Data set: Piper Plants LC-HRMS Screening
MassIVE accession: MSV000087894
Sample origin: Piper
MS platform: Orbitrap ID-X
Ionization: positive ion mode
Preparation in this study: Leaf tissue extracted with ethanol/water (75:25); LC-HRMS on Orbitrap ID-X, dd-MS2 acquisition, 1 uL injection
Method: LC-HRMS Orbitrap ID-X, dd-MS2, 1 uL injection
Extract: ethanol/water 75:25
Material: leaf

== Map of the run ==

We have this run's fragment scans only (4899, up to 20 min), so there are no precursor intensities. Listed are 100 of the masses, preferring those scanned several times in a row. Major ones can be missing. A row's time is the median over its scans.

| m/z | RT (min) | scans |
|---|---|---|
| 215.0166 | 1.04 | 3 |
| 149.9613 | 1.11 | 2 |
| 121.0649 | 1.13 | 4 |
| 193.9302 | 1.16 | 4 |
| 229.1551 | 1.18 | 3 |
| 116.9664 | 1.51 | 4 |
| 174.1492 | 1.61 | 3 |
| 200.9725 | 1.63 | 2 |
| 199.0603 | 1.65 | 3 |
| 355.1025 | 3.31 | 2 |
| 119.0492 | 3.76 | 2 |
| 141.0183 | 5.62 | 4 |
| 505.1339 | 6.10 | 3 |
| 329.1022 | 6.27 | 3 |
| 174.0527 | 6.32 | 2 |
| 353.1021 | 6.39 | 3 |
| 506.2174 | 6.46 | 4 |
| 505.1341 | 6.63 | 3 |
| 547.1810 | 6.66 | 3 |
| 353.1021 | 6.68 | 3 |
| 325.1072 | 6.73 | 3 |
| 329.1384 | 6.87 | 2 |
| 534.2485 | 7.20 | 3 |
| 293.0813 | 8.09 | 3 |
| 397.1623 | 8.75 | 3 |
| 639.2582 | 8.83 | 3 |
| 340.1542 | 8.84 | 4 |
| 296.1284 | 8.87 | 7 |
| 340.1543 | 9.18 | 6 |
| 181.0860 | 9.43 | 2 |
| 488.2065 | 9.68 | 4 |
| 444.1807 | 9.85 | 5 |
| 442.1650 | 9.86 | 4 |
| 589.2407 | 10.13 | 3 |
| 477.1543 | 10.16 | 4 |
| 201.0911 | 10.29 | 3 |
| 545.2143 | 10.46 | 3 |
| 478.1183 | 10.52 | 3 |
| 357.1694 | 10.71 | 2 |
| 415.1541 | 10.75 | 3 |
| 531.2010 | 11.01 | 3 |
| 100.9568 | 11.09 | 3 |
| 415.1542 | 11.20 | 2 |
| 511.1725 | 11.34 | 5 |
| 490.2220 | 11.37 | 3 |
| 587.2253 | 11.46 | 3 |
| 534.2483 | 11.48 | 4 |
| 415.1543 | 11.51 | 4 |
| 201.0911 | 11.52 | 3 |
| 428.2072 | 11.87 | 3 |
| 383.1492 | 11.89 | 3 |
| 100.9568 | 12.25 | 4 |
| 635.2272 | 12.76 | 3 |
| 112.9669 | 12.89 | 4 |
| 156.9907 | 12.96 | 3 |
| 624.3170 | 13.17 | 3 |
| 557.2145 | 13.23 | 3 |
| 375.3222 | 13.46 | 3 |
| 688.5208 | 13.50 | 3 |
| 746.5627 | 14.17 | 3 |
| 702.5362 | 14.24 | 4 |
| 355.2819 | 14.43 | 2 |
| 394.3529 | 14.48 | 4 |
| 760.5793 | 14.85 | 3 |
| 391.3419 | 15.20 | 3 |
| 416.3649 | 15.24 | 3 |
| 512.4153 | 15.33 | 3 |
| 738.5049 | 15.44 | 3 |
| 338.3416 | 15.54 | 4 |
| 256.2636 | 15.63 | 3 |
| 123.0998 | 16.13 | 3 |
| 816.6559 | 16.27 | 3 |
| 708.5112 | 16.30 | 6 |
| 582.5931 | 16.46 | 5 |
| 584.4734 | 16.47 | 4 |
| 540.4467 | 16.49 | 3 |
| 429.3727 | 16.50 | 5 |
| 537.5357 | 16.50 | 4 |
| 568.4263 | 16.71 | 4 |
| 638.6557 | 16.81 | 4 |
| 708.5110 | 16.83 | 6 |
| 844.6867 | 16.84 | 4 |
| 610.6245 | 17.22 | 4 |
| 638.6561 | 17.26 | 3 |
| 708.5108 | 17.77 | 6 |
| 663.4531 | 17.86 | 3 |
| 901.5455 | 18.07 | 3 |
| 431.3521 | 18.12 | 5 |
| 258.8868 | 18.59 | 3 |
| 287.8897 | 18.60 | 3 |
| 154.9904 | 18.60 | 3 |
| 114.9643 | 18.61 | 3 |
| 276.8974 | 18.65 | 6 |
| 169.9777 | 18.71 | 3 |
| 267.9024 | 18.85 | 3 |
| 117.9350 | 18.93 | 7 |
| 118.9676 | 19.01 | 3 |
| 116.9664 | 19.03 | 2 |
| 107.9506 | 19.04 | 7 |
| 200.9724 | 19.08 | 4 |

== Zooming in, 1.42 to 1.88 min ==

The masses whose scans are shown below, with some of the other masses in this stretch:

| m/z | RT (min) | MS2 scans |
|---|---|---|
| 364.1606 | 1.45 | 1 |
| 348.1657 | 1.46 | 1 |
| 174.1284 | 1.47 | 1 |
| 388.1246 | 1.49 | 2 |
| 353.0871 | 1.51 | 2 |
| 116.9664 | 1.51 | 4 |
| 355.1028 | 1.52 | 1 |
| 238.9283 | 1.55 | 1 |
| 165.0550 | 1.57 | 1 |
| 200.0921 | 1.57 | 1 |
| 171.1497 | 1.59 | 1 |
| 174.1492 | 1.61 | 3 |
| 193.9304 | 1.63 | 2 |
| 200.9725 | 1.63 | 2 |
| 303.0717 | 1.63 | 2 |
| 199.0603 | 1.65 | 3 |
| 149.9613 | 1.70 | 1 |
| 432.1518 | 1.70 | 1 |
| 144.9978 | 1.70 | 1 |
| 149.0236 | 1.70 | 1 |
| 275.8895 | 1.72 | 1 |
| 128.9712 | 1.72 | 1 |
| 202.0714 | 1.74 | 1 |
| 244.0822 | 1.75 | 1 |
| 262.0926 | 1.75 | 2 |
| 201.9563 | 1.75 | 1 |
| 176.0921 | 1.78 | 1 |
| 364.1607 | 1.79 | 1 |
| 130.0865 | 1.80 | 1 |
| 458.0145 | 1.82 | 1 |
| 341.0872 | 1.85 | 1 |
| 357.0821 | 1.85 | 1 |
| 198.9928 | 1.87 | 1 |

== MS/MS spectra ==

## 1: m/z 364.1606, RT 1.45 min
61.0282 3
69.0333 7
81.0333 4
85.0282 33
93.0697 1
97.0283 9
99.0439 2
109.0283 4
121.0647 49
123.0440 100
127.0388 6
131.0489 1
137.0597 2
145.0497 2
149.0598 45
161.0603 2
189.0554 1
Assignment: Ion C15H26NO9+, likely [M+NH4]+ of C15H22O9; structure open. (p = 0.98).
Assigned peaks:
  69.0333: C4H5O+
  81.0333: C5H5O+
  85.0282: C4H5O2+
  97.0283: C5H5O2+
  121.0647: C8H9O+
  123.0440: C7H7O2+
  127.0388: C6H7O3+
  149.0598: C9H9O2+

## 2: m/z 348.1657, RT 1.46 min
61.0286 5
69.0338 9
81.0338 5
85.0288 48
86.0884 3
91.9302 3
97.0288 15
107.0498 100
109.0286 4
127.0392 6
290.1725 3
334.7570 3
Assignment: Ion C15H26NO8+, likely [M+NH4]+ of C15H22O8; structure open. (p = 0.97).
Assigned peaks:
  61.0286: C2H5O2+
  69.0338: C4H5O+
  81.0338: C5H5O+
  85.0288: C4H5O2+
  97.0288: C5H5O2+
  107.0498: C7H7O+
  109.0286: C6H5O2+
  127.0392: C6H7O3+

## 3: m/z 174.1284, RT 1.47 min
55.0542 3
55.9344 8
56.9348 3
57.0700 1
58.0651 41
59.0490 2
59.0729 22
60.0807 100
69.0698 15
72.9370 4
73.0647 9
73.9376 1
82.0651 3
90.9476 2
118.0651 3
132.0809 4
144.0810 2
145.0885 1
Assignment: Ion C12H16N+, likely [M+H]+ of C12H15N; structure open. (p = 0.82).
Assigned peaks:
  58.0651: C3H8N+ loss of C9H8
  60.0807: C3H10N+ loss of C9H6
  69.0698: C5H9+ loss of C7H7N

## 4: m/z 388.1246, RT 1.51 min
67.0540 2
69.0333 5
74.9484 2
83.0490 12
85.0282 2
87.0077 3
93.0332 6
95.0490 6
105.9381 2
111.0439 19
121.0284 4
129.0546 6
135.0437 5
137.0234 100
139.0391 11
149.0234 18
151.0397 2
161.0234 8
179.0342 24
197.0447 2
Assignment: Best ion formula, uncertain: C16H22NO10+. (p = 0.51).
Assigned peaks:
  69.0333: C4H5O+
  83.0490: C5H7O+
  93.0332: C6H5O+
  95.0490: C6H7O+
  111.0439: C6H7O2+
  129.0546: C6H9O3+
  135.0437: C8H7O2+
  137.0234: C7H5O3+
  139.0391: C7H7O3+
  149.0234: C8H5O3+
  161.0234: C9H5O3+
  179.0342: C9H7O4+

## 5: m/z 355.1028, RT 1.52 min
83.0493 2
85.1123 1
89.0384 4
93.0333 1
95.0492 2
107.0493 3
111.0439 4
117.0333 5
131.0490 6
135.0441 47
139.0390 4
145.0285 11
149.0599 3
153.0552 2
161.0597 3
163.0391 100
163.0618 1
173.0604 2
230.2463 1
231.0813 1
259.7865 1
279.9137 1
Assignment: [M+H]+ of Chlorogenic Acid (C16H18O9); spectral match. O=C(C=Cc1ccc(O)c(O)c1)OC1CC(O)(C(=O)O)CC(O)C1O Could also be Cryptochlorogenic acid (O=C(C=Cc1ccc(O)c(O)c1)OC1C(O)CC(O)(C(=O)O)CC1O). (Organic oxygen compounds / Organooxygen compounds).
Assigned peaks:
  89.0384: C7H5+
  107.0493: C7H7O+
  117.0333: C8H5O+
  135.0441: C8H7O2+
  145.0285: C9H5O2+
  163.0391: C9H7O3+ loss of C7H12O6

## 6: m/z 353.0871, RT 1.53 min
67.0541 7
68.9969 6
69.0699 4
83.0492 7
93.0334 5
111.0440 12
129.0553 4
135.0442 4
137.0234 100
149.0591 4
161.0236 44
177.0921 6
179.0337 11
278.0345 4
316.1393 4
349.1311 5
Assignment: Ion C16H17O9+, likely [M+H]+ of C16H16O9; structure open. (p = 0.78).
Chance of each structure for C16H16O9 [M+H]+:
  Chlorogenoquinone (Not validated), O=C(C=CC1=CC(=O)C(=O)C=C1)OC1CC(O)(C(=O)O)CC(O)C1O (0.33)
  other (0.67)
Assigned peaks:
  67.0541: C5H7+
  68.9969: C3HO2+
  69.0699: C5H9+
  83.0492: C5H7O+
  93.0334: C6H5O+
  111.0440: C6H7O2+
  129.0553: C6H9O3+
  135.0442: C8H7O2+
  137.0234: C7H5O3+
  149.0591: C9H9O2+
  161.0236: C9H5O3+ loss of C7H12O6
  179.0337: C9H7O4+ loss of C7H10O5

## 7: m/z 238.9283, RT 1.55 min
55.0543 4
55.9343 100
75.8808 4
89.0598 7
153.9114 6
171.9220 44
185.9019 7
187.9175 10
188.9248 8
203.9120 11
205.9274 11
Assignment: Reads as inorganic or metal-containing ion. (p = 0.80)

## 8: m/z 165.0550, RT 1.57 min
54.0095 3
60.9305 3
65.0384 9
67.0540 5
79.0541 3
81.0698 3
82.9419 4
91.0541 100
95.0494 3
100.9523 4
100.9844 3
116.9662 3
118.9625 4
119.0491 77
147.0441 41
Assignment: Ion formula C9H9O3+; adduct and structure open. (p = 1.00). Class: Cinnamic acids and derivatives. Possibly formed in the source.
Assigned peaks:
  65.0384: C5H5+ loss of C4H4O3
  67.0540: C5H7+ loss of C4H2O3
  91.0541: C7H7+ loss of C2H2O3
  119.0491: C8H7O+ loss of CH2O2
  147.0441: C9H7O2+ loss of H2O

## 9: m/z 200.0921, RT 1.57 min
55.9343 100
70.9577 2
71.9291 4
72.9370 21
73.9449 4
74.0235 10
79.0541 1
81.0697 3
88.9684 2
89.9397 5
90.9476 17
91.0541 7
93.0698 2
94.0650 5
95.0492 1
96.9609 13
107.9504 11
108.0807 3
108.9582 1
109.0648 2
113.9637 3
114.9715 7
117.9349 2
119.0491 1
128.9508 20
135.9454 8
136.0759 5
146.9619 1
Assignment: Best ion formula, uncertain: C9H14NO4+. Another ion of the same compound would help confirm this. Some main peaks are unassigned, so the spectrum may be mixed.

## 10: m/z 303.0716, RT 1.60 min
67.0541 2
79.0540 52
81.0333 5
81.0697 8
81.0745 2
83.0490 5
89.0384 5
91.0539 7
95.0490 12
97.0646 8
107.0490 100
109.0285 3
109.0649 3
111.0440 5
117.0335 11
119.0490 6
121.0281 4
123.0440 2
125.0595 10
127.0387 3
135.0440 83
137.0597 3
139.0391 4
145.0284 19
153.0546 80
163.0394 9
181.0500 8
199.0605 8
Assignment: Ion C12H15O9+, likely [M+H]+ of C12H14O9; structure open. (p = 0.81).
Assigned peaks:
  79.0540: C6H7+
  81.0333: C5H5O+
  81.0697: C6H9+
  83.0490: C5H7O+
  89.0384: C7H5+
  91.0539: C7H7+
  95.0490: C6H7O+
  97.0646: C6H9O+
  107.0490: C7H7O+ loss of C5H8O8
  111.0440: C6H7O2+ loss of C6H8O7
  117.0335: C8H5O+ loss of C4H10O8
  119.0490: C8H7O+ loss of C4H8O8
  125.0595: C7H9O2+ loss of C5H6O7
  135.0440: C8H7O2+ loss of C4H8O7
  139.0391: C7H7O3+ loss of C5H8O6
  145.0284: C9H5O2+
  153.0546: C8H9O3+ loss of C4H6O6
  163.0394: C9H7O3+ loss of C3H8O6
  181.0500: C9H9O4+ loss of C3H6O5
  199.0605: C9H11O5+ loss of C3H4O4

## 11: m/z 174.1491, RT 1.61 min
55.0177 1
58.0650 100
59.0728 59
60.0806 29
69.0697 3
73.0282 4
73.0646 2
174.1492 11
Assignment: Ion C9H20NO2+, likely [M+H]+ of C9H19NO2; structure open. (p = 0.75). Class: Carboxylic acids and derivatives.
Chance of each structure for C9H19NO2 [M+H]+:
  [(1S)-1-carboxy-3-methylbutyl]-trimethylazanium, CC(C)CC(C(=O)[O-])[N+](C)(C)C (0.25)
  1-carboxypentyl(trimethyl)azanium, CCCCC(C(=O)[O-])[N+](C)(C)C (in silico) (0.03)
  other (0.72)
Assigned peaks:
  58.0650: C3H8N+ loss of C6H12O2
  60.0806: C3H10N+ loss of C6H10O2
  73.0282: C3H5O2+ loss of C6H15N
  174.1492: C9H20NO2+ precursor

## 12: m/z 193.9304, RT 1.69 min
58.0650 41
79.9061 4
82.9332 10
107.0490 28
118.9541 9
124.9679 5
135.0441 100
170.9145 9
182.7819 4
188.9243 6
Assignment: Formula: undetermined. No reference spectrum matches.

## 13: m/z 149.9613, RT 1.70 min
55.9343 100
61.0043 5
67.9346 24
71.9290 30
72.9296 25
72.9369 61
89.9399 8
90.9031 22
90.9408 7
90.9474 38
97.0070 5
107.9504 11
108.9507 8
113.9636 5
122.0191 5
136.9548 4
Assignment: Reads as inorganic or metal-containing ion. (p = 0.80)

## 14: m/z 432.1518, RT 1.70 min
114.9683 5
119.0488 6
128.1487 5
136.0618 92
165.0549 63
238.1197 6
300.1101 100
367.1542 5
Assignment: Mass differences fit C5H8O4 to 300.1101. Fragments with one fitting formula: 136.0618 C5H6N5+. Often a marker: 136.0618 (protonated adenine); isomers are possible. Ranked ion formulas (unconfirmed): C19H22N5O7+, score 0.47. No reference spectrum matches.

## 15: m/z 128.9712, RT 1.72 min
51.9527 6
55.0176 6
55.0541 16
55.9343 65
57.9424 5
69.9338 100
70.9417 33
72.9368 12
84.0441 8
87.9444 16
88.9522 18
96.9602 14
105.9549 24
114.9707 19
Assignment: Reads as inorganic or metal-containing ion. (p = 0.80)

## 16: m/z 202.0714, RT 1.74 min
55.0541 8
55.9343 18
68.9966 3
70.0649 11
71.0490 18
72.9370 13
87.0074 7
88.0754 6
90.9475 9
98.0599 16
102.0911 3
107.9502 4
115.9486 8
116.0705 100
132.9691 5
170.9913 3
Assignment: Ion formula C8H12NO5+; adduct and structure open. (p = 0.99).
Assigned peaks:
  55.0541: C4H7+ loss of C4H5NO5
  70.0649: C4H8N+ loss of C4H4O5
  71.0490: C4H7O+ loss of C4H5NO4
  87.0074: C3H3O3+ loss of C5H9NO2
  88.0754: C4H10NO+ loss of C4H2O4
  98.0599: C5H8NO+ loss of C3H4O4
  116.0705: C5H10NO2+ loss of C3H2O3

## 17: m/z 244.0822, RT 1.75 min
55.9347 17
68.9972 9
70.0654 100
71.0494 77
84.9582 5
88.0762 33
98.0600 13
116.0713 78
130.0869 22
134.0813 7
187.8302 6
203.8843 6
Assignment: Best ion formula, uncertain: C10H14NO6+. Another ion of the same compound would help confirm this. (p = 0.75).
Assigned peaks:
  68.9972: C3HO2+ loss of C7H13NO4
  70.0654: C4H8N+ loss of C6H6O6
  71.0494: C4H7O+ loss of C6H7NO5
  88.0762: C4H10NO+ loss of C6H4O5
  98.0600: C5H8NO+ loss of C5H6O5
  116.0713: C5H10NO2+ loss of C5H4O4
  130.0869: C6H12NO2+ loss of C4H2O4

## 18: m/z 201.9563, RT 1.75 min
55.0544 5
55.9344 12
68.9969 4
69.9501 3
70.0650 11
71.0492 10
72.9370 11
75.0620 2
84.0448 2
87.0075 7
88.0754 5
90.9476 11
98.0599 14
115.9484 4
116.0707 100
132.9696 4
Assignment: Reads as inorganic or metal-containing ion. This scan alone may not settle the call. (p = 0.78)

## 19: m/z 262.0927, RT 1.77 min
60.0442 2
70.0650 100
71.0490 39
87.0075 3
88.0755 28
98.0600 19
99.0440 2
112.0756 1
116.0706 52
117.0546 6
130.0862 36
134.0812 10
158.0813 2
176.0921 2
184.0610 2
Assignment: Ion C10H16NO7+, likely [M+H]+ of C10H15NO7; structure open. (p = 0.98). Class: Carboxylic acids and derivatives.
Assigned peaks:
  70.0650: C4H8N+ loss of C6H8O7
  71.0490: C4H7O+ loss of C6H9NO6
  88.0755: C4H10NO+ loss of C6H6O6
  98.0600: C5H8NO+ loss of C5H8O6
  116.0706: C5H10NO2+ loss of C5H6O5
  117.0546: C5H9O3+ loss of C5H7NO4
  130.0862: C6H12NO2+ loss of C4H4O5
  134.0812: C5H12NO3+ loss of C5H4O4

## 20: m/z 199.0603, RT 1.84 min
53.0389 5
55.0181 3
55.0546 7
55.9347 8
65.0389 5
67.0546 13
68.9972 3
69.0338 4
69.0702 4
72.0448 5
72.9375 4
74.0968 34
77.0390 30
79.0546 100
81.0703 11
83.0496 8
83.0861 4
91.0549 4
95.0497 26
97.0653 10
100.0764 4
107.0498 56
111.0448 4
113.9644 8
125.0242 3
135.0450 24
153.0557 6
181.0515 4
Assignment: Ion C9H11O5+, likely [M+H]+ of C9H10O5; structure open. (p = 0.94).
Assigned peaks:
  53.0389: C4H5+ loss of C5H6O5
  55.0546: C4H7+ loss of C5H4O5
  65.0389: C5H5+ loss of C4H6O5
  67.0546: C5H7+ loss of C4H4O5
  69.0338: C4H5O+ loss of C5H6O4
  69.0702: C5H9+ loss of C4H2O5
  77.0390: C6H5+ loss of C3H6O5
  79.0546: C6H7+ loss of C3H4O5
  81.0703: C6H9+ loss of C3H2O5
  83.0496: C5H7O+ loss of C4H4O4
  83.0861: C6H11+ loss of C3O5
  91.0549: C7H7+ loss of C2H4O5
  95.0497: C6H7O+ loss of C3H4O4
  97.0653: C6H9O+ loss of C3H2O4
  107.0498: C7H7O+ loss of C2H4O4
  111.0448: C6H7O2+ loss of C3H4O3

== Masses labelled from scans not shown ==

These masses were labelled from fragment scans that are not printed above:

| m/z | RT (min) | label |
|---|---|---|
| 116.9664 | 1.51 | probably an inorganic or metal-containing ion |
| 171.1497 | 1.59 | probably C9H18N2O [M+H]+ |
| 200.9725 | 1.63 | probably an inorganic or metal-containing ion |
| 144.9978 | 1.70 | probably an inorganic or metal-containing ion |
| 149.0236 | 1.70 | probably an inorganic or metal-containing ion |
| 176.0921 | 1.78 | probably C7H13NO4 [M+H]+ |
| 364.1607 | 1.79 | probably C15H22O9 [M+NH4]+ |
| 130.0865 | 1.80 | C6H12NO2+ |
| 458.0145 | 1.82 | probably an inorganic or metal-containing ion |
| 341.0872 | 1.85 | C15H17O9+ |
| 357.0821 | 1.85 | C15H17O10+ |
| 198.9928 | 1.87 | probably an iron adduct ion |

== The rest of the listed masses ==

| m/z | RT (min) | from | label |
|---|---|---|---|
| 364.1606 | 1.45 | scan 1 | probably C15H22O9 [M+NH4]+ |
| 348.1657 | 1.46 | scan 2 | probably C15H22O8 [M+NH4]+ |
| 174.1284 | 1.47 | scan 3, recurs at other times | probably C12H15N [M+H]+ (perhaps background, or a peak's tail) |
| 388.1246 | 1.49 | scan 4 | tentatively C16H22NO10+ |
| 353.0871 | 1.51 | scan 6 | probably C16H16O9 [M+H]+ |
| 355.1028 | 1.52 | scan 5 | putatively Chlorogenic Acid or an isomer, C16H18O9 [M+H]+ |
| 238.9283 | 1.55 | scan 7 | probably an inorganic or metal-containing ion |
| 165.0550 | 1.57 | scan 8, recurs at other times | C9H9O3+ (perhaps background, or a peak's tail) |
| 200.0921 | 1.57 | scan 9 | tentatively C9H14NO4+ (the spectrum may be mixed) |
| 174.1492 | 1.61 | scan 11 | probably C9H19NO2 [M+H]+ |
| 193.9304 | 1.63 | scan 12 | not assigned |
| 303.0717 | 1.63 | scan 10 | probably C12H14O9 [M+H]+ |
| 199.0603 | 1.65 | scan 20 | probably C9H10O5 [M+H]+ |
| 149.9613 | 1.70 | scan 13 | probably an inorganic or metal-containing ion |
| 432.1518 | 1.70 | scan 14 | not assigned |
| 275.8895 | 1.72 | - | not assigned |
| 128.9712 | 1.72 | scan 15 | probably an inorganic or metal-containing ion |
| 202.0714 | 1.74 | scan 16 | C8H12NO5+ |
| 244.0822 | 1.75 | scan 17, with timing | probably [M+H-H2O]+ of the molecule that gives 262.0926 (C10H15NO7) |
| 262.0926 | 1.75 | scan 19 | probably C10H15NO7 [M+H]+ |
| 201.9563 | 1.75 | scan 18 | probably an inorganic or metal-containing ion |

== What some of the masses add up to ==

- At 1.75 min, 2 masses probably come from one molecule, C10H15NO7: 262.0926 [M+H]+ and 244.0822 [M+H-H2O]+.